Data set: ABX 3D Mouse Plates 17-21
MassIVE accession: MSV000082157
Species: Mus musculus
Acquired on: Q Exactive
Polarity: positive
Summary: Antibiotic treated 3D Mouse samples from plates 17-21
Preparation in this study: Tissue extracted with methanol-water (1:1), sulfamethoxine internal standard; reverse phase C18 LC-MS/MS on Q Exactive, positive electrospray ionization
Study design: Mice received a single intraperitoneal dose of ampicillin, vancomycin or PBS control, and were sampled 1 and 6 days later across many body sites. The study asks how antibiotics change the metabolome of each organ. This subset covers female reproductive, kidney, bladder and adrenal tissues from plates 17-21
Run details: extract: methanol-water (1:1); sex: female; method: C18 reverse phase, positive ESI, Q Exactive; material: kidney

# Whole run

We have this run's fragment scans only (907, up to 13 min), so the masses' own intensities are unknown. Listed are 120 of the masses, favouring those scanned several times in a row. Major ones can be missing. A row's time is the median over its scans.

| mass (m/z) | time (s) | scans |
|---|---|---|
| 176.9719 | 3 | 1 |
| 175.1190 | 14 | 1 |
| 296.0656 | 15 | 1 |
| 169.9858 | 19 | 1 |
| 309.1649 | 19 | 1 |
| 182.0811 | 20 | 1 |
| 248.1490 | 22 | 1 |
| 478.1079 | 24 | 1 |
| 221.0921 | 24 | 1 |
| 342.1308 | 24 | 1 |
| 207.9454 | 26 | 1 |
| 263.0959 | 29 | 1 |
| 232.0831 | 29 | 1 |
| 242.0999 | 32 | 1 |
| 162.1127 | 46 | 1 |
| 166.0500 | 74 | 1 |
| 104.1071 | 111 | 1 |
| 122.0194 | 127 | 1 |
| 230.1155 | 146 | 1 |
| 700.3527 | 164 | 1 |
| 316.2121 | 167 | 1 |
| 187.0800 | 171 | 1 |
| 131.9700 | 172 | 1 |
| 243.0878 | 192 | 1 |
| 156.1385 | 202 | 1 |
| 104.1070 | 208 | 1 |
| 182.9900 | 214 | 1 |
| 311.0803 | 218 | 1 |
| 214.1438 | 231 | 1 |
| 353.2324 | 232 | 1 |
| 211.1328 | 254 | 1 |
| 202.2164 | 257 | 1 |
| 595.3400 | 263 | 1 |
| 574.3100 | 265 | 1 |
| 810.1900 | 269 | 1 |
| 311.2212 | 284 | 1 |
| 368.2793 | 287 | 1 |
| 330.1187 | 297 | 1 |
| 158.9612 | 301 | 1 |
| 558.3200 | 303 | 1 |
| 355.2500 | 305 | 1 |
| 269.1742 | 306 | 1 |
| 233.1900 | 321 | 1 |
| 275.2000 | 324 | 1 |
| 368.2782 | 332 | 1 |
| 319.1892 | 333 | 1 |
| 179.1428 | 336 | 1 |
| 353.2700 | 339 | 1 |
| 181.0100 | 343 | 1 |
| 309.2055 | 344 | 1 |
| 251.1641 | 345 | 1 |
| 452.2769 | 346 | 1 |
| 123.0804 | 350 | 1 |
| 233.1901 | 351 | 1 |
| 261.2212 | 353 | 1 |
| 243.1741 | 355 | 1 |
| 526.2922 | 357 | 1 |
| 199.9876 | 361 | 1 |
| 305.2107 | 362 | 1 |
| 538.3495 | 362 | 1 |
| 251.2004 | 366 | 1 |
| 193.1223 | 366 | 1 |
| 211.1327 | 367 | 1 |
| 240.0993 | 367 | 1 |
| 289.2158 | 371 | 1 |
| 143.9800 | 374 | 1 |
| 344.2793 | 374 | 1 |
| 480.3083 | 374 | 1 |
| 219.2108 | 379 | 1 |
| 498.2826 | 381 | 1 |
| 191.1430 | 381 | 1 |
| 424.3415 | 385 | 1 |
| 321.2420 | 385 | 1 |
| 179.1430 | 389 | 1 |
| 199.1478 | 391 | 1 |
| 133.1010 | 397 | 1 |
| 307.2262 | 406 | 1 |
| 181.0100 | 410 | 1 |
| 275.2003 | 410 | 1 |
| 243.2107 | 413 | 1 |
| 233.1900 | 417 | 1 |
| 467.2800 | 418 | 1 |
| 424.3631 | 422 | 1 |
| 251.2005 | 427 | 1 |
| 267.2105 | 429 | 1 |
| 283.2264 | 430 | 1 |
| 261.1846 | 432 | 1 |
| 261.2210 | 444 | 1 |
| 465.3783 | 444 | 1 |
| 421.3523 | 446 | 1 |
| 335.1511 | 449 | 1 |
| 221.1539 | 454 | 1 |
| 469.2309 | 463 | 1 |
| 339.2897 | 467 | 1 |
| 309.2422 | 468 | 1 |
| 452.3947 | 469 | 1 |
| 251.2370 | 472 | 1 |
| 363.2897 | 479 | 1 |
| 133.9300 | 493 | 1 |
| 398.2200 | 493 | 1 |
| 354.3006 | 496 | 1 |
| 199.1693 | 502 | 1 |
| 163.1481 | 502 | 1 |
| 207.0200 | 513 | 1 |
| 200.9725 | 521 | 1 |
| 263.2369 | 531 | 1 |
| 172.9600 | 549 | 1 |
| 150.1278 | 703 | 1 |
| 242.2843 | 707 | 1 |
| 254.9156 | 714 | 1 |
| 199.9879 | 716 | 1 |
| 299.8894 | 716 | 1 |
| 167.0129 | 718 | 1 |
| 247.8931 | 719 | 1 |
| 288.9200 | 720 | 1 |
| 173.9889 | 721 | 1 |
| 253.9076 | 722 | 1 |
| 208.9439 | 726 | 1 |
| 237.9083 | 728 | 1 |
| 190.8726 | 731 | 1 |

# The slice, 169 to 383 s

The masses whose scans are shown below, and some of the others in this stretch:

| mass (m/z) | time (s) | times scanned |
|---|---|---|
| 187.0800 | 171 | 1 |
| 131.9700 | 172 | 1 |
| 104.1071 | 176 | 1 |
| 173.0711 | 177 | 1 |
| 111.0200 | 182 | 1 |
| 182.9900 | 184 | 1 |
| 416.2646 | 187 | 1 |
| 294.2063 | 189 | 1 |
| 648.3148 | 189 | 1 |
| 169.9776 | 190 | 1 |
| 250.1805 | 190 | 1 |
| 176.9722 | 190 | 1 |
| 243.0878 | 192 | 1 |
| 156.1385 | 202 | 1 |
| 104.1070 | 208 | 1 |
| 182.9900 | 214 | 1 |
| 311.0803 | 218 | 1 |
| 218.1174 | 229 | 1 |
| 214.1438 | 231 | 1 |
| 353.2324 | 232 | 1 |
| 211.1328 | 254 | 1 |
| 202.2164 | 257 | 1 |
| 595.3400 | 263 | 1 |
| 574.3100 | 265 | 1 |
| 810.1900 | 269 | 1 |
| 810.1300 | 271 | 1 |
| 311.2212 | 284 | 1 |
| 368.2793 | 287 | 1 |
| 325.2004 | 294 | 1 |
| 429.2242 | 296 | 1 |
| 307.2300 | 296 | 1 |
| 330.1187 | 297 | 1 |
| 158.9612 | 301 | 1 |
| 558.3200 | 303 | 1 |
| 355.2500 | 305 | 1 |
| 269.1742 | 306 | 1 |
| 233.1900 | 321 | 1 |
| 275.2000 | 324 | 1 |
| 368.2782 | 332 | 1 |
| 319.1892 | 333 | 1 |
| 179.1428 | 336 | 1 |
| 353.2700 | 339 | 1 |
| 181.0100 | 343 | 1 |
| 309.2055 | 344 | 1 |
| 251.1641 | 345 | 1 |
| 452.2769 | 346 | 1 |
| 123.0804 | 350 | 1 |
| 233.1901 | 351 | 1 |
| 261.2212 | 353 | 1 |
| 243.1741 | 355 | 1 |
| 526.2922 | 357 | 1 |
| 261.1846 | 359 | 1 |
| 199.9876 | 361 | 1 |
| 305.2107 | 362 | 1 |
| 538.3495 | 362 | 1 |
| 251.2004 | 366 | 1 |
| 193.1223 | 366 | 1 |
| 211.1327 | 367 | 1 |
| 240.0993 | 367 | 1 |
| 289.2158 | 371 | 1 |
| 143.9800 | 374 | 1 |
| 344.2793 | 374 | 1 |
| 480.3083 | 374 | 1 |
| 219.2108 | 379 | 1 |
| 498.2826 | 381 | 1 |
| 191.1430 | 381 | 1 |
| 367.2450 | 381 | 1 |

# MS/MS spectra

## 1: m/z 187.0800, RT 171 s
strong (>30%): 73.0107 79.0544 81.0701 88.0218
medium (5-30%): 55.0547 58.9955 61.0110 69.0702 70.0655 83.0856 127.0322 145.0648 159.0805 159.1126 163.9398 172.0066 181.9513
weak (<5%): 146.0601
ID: By mass alone: 83.0856 C6H11+, 81.0701 C6H9+, 79.0544 C6H7+, 69.0702 C5H9+, 55.0547 C4H7+.

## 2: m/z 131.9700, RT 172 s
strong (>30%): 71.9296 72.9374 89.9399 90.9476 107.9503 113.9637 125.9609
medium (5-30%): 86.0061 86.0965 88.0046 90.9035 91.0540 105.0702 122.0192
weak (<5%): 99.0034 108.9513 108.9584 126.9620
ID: Reads as inorganic or metal-containing ion. Confidence 0.80.

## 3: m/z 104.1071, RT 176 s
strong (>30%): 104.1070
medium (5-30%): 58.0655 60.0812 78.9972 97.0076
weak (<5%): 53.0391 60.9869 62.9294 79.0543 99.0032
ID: Ion formula C5H14NO+; adduct and structure open.

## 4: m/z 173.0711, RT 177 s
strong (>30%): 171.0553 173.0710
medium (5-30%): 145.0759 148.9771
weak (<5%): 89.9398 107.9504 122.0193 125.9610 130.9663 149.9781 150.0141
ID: Best ion formula, uncertain: C10H9N2O+.

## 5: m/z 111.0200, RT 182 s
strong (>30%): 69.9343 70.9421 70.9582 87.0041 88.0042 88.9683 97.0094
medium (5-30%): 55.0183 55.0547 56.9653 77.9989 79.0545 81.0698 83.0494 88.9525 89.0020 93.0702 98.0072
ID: Reads as inorganic or metal-containing ion. This scan alone may not settle the call. Confidence 0.78.

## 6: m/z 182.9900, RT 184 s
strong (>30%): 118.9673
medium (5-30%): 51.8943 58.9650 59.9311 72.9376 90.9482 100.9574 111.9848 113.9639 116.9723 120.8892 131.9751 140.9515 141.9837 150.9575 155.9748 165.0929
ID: Reads as inorganic or metal-containing ion. Confidence 0.80.

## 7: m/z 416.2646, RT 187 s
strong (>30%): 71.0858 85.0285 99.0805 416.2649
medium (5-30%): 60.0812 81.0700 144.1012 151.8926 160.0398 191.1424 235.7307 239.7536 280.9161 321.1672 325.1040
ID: A weak lead: CAR 14:2;O3, C21H37NO7, [M+H]+. This scan alone may not settle the call. Confidence 0.53.
Peak assignments: 416.2649 C21H38NO7+ precursor | 191.1424 C13H19O+ | 160.0398 C9H6NO2+ | 144.1012 C7H14NO2+ | 99.0805 C6H11O+ | 85.0285 C4H5O2+ | 81.0700 C6H9+ | 71.0858 C5H11+ | 60.0812 C3H10N+

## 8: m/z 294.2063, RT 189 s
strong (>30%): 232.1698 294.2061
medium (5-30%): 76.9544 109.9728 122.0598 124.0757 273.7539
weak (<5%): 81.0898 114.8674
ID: Likely formula C17H27NO3 ([M+H]+, ion C17H28NO3+). Confidence 0.86.
Peak assignments: 294.2061 C17H28NO3+ precursor | 232.1698 C15H22NO+ (loss of C2H6O2) | 124.0757 C7H10NO+ | 122.0598 C7H8NO+

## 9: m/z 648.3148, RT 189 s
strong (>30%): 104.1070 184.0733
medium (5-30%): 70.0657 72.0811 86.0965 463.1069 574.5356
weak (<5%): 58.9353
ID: Best ion formula, uncertain: C28H52NNaO12P+. This ion alone may not settle the call. Confidence 0.57.
Peak assignments: 104.1070 C5H14NO+ | 86.0965 C5H12N+ | 72.0811 C4H10N+ | 70.0657 C4H8N+

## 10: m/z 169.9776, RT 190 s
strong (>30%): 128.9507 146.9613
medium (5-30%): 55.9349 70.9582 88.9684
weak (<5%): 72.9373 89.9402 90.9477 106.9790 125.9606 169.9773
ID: Reads as inorganic or metal-containing ion. Confidence 0.80.

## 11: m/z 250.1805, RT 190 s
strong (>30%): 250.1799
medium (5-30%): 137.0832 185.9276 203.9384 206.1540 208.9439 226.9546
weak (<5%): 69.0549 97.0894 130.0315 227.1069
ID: Reads as inorganic or metal-containing ion. Confidence 0.80.

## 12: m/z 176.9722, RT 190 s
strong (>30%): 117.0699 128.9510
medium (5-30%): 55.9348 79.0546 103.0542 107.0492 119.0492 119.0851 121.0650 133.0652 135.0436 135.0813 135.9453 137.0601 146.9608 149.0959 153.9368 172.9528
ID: Reads as iron adduct ion (FeC3H7NO4+). This scan alone may not settle the call. Confidence 0.74.

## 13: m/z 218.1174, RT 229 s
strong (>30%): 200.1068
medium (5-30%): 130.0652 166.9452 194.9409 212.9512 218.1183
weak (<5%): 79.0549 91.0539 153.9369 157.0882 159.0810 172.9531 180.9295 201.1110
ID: Likely formula C13H15NO2 ([M+H]+, ion C13H16NO2+). Confidence 0.95. Likely class: Indoles and derivatives.
Peak assignments: 218.1183 C13H16NO2+ precursor | 200.1068 C13H14NO+ (loss of H2O) | 130.0652 C9H8N+ (loss of C4H8O2)
Structure candidates for C13H15NO2 [M+H]+, most likely first: 0.46 4-(1H-indol-3-yl)-3-methylbutanoic acid, CC(CC(=O)O)Cc1c[nH]c2ccccc12 | 0.12 3-hydroxy-5-(1H-indol-3-yl)pentan-2-one, CC(=O)C(O)CCc1c[nH]c2ccccc12 | 0.04 CCC(=O)C(O)Cc1c[nH]c2ccccc12 (in silico) | 0.03 1-hydroxy-1-(1H-indol-3-yl)-3-methylbutan-2-one, CC(C)C(=O)C(O)c1c[nH]c2ccccc12 | 0.35 none of these

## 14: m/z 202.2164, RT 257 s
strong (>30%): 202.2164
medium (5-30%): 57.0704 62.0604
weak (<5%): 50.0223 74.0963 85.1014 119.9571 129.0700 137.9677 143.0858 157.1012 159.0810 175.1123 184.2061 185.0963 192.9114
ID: Ion formula C12H28NO+; adduct and structure open. Confidence 0.96.
Peak assignments: 202.2164 C12H28NO+ precursor | 184.2061 C12H26N+ (loss of H2O) | 85.1014 C6H13+ | 74.0963 C4H12N+ | 62.0604 C2H8NO+ | 57.0704 C4H9+

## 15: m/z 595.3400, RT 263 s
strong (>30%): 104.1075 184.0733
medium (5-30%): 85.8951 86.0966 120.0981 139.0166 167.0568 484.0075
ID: By mass alone: 104.1075 C5H14NO+, 86.0966 C5H12N+.

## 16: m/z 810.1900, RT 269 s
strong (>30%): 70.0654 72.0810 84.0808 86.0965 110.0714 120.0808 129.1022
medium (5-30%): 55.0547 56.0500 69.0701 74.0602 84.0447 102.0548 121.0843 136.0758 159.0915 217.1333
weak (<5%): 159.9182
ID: By mass alone: 159.0915 C10H11N2+, 136.0758 C8H10NO+, 129.1022 C6H13N2O+, 120.0808 C8H10N+, 110.0714 C5H8N3+, 102.0548 C4H8NO2+, 86.0965 C5H12N+, 84.0808 C5H10N+, 84.0447 C4H6NO+, 74.0602 C3H8NO+, 72.0810 C4H10N+, 70.0654 C4H8N+, 69.0701 C5H9+, 56.0500 C3H6N+, 55.0547 C4H7+.

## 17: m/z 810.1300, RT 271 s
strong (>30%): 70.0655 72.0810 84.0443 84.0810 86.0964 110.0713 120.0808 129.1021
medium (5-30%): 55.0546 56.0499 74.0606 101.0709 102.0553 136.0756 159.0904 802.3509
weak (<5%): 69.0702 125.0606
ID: By mass alone: 136.0756 C8H10NO+, 129.1021 C6H13N2O+, 120.0808 C8H10N+, 110.0713 C5H8N3+, 102.0553 C4H8NO2+, 101.0709 C4H9N2O+, 86.0964 C5H12N+, 84.0810 C5H10N+, 84.0443 C4H6NO+, 74.0606 C3H8NO+, 72.0810 C4H10N+, 70.0655 C4H8N+, 56.0499 C3H6N+, 55.0546 C4H7+.

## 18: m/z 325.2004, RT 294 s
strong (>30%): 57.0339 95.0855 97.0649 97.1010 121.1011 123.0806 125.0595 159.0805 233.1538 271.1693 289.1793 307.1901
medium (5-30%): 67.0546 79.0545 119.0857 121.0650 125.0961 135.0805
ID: Ion formula C18H29O5+; adduct and structure open. This ion alone may not settle the call. Confidence 0.96.
Peak assignments: 307.1901 C18H27O4+ (loss of H2O) | 289.1793 C18H25O3+ (loss of 2 H2O) | 271.1693 C18H23O2+ (loss of 3 H2O) | 233.1538 C15H21O2+ (loss of C3H8O3) | 159.0805 C11H11O+ | 135.0805 C9H11O+ | 125.0961 C8H13O+ | 125.0595 C7H9O2+ | 123.0806 C8H11O+ | 121.1011 C9H13+ | 121.0650 C8H9O+ | 119.0857 C9H11+ | 97.1010 C7H13+ | 97.0649 C6H9O+ | 95.0855 C7H11+ | 79.0545 C6H7+ | 67.0546 C5H7+ | 57.0339 C3H5O+

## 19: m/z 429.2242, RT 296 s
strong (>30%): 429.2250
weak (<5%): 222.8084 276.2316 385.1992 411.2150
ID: Ion formula C23H34NaO6+; adduct and structure open. Confidence 0.95.
Peak assignments: 429.2250 C23H34NaO6+ precursor | 411.2150 C23H32NaO5+ (loss of H2O) | 385.1992 C21H30NaO5+ (loss of C2H4O)

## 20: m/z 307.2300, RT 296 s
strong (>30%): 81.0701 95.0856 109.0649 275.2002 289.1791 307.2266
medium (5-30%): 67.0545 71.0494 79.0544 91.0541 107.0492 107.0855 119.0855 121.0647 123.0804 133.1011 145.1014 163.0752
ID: By mass alone: 107.0855 C8H11+, 107.0492 C7H7O+, 95.0856 C7H11+, 91.0541 C7H7+, 81.0701 C6H9+, 79.0544 C6H7+, 71.0494 C4H7O+, 67.0545 C5H7+.

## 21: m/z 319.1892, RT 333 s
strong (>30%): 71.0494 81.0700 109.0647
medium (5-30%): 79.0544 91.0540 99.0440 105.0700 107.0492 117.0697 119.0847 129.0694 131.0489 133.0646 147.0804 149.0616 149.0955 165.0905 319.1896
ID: Ion formula C19H27O4+; adduct and structure open. Confidence 0.99.
Peak assignments: 319.1896 C19H27O4+ precursor | 165.0905 C10H13O2+ | 149.0955 C10H13O+ | 147.0804 C10H11O+ | 133.0646 C9H9O+ | 131.0489 C9H7O+ | 129.0694 C10H9+ | 119.0847 C9H11+ | 117.0697 C9H9+ | 109.0647 C7H9O+ | 107.0492 C7H7O+ | 105.0700 C8H9+ | 99.0440 C5H7O2+ | 91.0540 C7H7+ | 81.0700 C6H9+ | 79.0544 C6H7+ | 71.0494 C4H7O+

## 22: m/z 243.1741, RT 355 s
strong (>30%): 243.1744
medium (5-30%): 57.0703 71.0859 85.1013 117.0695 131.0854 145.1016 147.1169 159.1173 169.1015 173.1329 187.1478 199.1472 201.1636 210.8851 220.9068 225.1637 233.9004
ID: Ion formula C17H23O+; adduct and structure open. Confidence 0.99.
Peak assignments: 243.1744 C17H23O+ precursor | 225.1637 C17H21+ (loss of H2O) | 201.1636 C15H21+ (loss of C2H2O) | 199.1472 C15H19+ (loss of C2H4O) | 187.1478 C14H19+ (loss of C3H4O) | 173.1329 C13H17+ (loss of C4H6O) | 169.1015 C13H13+ (loss of C4H10O) | 159.1173 C12H15+ (loss of C5H8O) | 147.1169 C11H15+ (loss of C6H8O) | 145.1016 C11H13+ (loss of C6H10O) | 131.0854 C10H11+ | 117.0695 C9H9+ | 85.1013 C6H13+ | 71.0859 C5H11+ | 57.0703 C4H9+

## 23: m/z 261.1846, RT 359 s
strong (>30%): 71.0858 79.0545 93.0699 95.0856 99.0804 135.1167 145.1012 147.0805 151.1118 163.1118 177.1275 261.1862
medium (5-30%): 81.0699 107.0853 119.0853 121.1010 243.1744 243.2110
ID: A weak lead: FA 17:4;O, C17H26O3, [M+H-H2O]+. Confidence 0.64.
Peak assignments: 261.1862 C17H25O2+ precursor | 243.1744 C17H23O+ (loss of H2O) | 177.1275 C12H17O+ (loss of C5H8O) | 163.1118 C11H15O+ (loss of C6H10O) | 151.1118 C10H15O+ | 147.0805 C10H11O+ | 145.1012 C11H13+ | 135.1167 C10H15+ | 121.1010 C9H13+ | 119.0853 C9H11+ | 107.0853 C8H11+ | 99.0804 C6H11O+ | 95.0856 C7H11+ | 93.0699 C7H9+ | 81.0699 C6H9+ | 79.0545 C6H7+ | 71.0858 C5H11+

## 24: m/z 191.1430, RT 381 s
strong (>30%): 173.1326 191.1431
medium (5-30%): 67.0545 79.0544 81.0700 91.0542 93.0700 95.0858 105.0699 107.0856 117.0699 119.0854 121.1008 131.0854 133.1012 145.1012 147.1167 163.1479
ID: Level 3: related to the [M+H]+ ion of b-Caryophyllene oxide, C=C1CCC2OC2(C)CCC2C1CC2(C)C, with -C2H6 (-30.0470 Da). Formula C13H18O, [M+H]+. The link is tentative.
Peak assignments: 191.1431 C13H19O+ precursor | 173.1326 C13H17+ (loss of H2O) | 163.1479 C12H19+ (loss of CO) | 147.1167 C11H15+ (loss of C2H4O) | 145.1012 C11H13+ (loss of C2H6O) | 133.1012 C10H13+ (loss of C3H6O) | 131.0854 C10H11+ (loss of C3H8O) | 121.1008 C9H13+ (loss of C4H6O) | 119.0854 C9H11+ (loss of C4H8O) | 117.0699 C9H9+ (loss of C4H10O) | 107.0856 C8H11+ (loss of C5H8O) | 105.0699 C8H9+ (loss of C5H10O) | 95.0858 C7H11+ (loss of C6H8O) | 93.0700 C7H9+ (loss of C6H10O) | 91.0542 C7H7+ | 81.0700 C6H9+ | 79.0544 C6H7+ | 67.0545 C5H7+

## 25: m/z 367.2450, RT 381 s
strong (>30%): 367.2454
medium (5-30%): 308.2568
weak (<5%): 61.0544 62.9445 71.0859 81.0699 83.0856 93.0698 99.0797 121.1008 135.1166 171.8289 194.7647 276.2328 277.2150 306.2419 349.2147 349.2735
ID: By mass alone: 135.1166 C10H15+, 121.1008 C9H13+, 93.0698 C7H9+, 83.0856 C6H11+, 81.0699 C6H9+, 71.0859 C5H11+.

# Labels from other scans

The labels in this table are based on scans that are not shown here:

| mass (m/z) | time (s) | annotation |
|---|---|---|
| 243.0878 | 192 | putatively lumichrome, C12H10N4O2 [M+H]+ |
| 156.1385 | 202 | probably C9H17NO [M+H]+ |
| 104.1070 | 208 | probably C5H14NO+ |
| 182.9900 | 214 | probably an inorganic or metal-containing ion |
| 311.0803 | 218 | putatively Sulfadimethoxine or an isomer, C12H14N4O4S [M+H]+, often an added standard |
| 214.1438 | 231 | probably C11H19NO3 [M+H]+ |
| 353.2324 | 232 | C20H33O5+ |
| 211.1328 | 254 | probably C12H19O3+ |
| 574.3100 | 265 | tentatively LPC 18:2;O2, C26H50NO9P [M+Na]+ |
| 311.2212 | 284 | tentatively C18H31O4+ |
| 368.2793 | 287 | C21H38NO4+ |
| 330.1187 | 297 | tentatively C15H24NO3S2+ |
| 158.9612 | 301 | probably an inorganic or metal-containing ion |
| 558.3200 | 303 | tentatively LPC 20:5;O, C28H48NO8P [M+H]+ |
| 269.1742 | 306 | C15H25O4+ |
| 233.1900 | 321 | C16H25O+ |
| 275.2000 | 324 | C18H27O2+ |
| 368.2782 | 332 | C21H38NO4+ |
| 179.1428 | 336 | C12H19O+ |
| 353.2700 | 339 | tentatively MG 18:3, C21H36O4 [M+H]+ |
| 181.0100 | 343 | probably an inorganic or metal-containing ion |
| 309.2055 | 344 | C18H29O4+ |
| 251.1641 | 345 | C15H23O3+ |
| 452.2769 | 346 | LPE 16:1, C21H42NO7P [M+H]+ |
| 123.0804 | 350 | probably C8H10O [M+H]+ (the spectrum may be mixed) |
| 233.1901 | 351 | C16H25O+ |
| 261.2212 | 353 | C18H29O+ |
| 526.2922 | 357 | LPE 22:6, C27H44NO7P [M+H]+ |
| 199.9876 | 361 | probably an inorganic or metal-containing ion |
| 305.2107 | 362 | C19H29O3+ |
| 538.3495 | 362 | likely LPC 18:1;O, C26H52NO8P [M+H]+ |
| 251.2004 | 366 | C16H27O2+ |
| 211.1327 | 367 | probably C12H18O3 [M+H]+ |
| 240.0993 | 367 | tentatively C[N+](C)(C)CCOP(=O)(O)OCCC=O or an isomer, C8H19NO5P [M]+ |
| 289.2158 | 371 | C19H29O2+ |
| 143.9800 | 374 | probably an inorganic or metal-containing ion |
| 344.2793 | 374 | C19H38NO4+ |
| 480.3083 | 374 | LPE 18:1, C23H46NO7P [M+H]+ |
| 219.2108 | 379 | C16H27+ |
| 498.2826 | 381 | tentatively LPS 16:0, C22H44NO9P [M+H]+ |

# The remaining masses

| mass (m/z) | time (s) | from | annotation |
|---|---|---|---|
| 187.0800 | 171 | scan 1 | unknown |
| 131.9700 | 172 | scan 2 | probably an inorganic or metal-containing ion |
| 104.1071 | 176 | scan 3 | probably C5H14NO+ |
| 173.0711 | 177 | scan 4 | tentatively C10H9N2O+ |
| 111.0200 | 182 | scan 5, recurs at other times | probably an inorganic or metal-containing ion (perhaps background, or a peak's tail) |
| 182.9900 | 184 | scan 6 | probably an inorganic or metal-containing ion |
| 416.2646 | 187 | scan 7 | tentatively CAR 14:2;O3, C21H37NO7 [M+H]+ |
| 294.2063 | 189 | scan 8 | probably C17H27NO3 [M+H]+ |
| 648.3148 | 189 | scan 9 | tentatively C28H52NNaO12P+ |
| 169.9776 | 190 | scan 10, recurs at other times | probably an inorganic or metal-containing ion (perhaps background, or a peak's tail) |
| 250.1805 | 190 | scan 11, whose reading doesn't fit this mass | unknown |
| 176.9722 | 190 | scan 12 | probably an iron adduct ion |
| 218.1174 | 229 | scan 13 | probably C13H15NO2 [M+H]+ |
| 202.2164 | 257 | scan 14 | C12H28NO+ |
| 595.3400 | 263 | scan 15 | unknown |
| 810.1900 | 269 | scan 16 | unknown |
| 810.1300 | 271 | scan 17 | unknown |
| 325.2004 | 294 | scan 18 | probably C18H29O5+ |
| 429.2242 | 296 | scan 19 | C23H34NaO6+ |
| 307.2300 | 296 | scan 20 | unknown |
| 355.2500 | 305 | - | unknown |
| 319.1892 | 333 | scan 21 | C19H27O4+ |
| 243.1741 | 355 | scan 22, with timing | probably [M+H-2H2O]+ of the molecule that gives 261.1846 (tentatively FA 17:4;O) |
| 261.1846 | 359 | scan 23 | tentatively FA 17:4;O, C17H26O3 [M+H-H2O]+ |
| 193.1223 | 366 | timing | probably [M+H-H2O]+ of the molecule that gives 211.1327 (C12H18O3) |
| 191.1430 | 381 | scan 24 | probably C13H18O [M+H]+ |
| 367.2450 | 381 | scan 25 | unknown |

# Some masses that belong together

- At 359 s, 2 masses probably come from one molecule, tentatively FA 17:4;O (C17H26O3): 261.1846 [M+H-H2O]+ and 243.1741 [M+H-2H2O]+.
- At 367 s, 2 masses probably come from one molecule, C12H18O3: 211.1327 [M+H]+ and 193.1223 [M+H-H2O]+.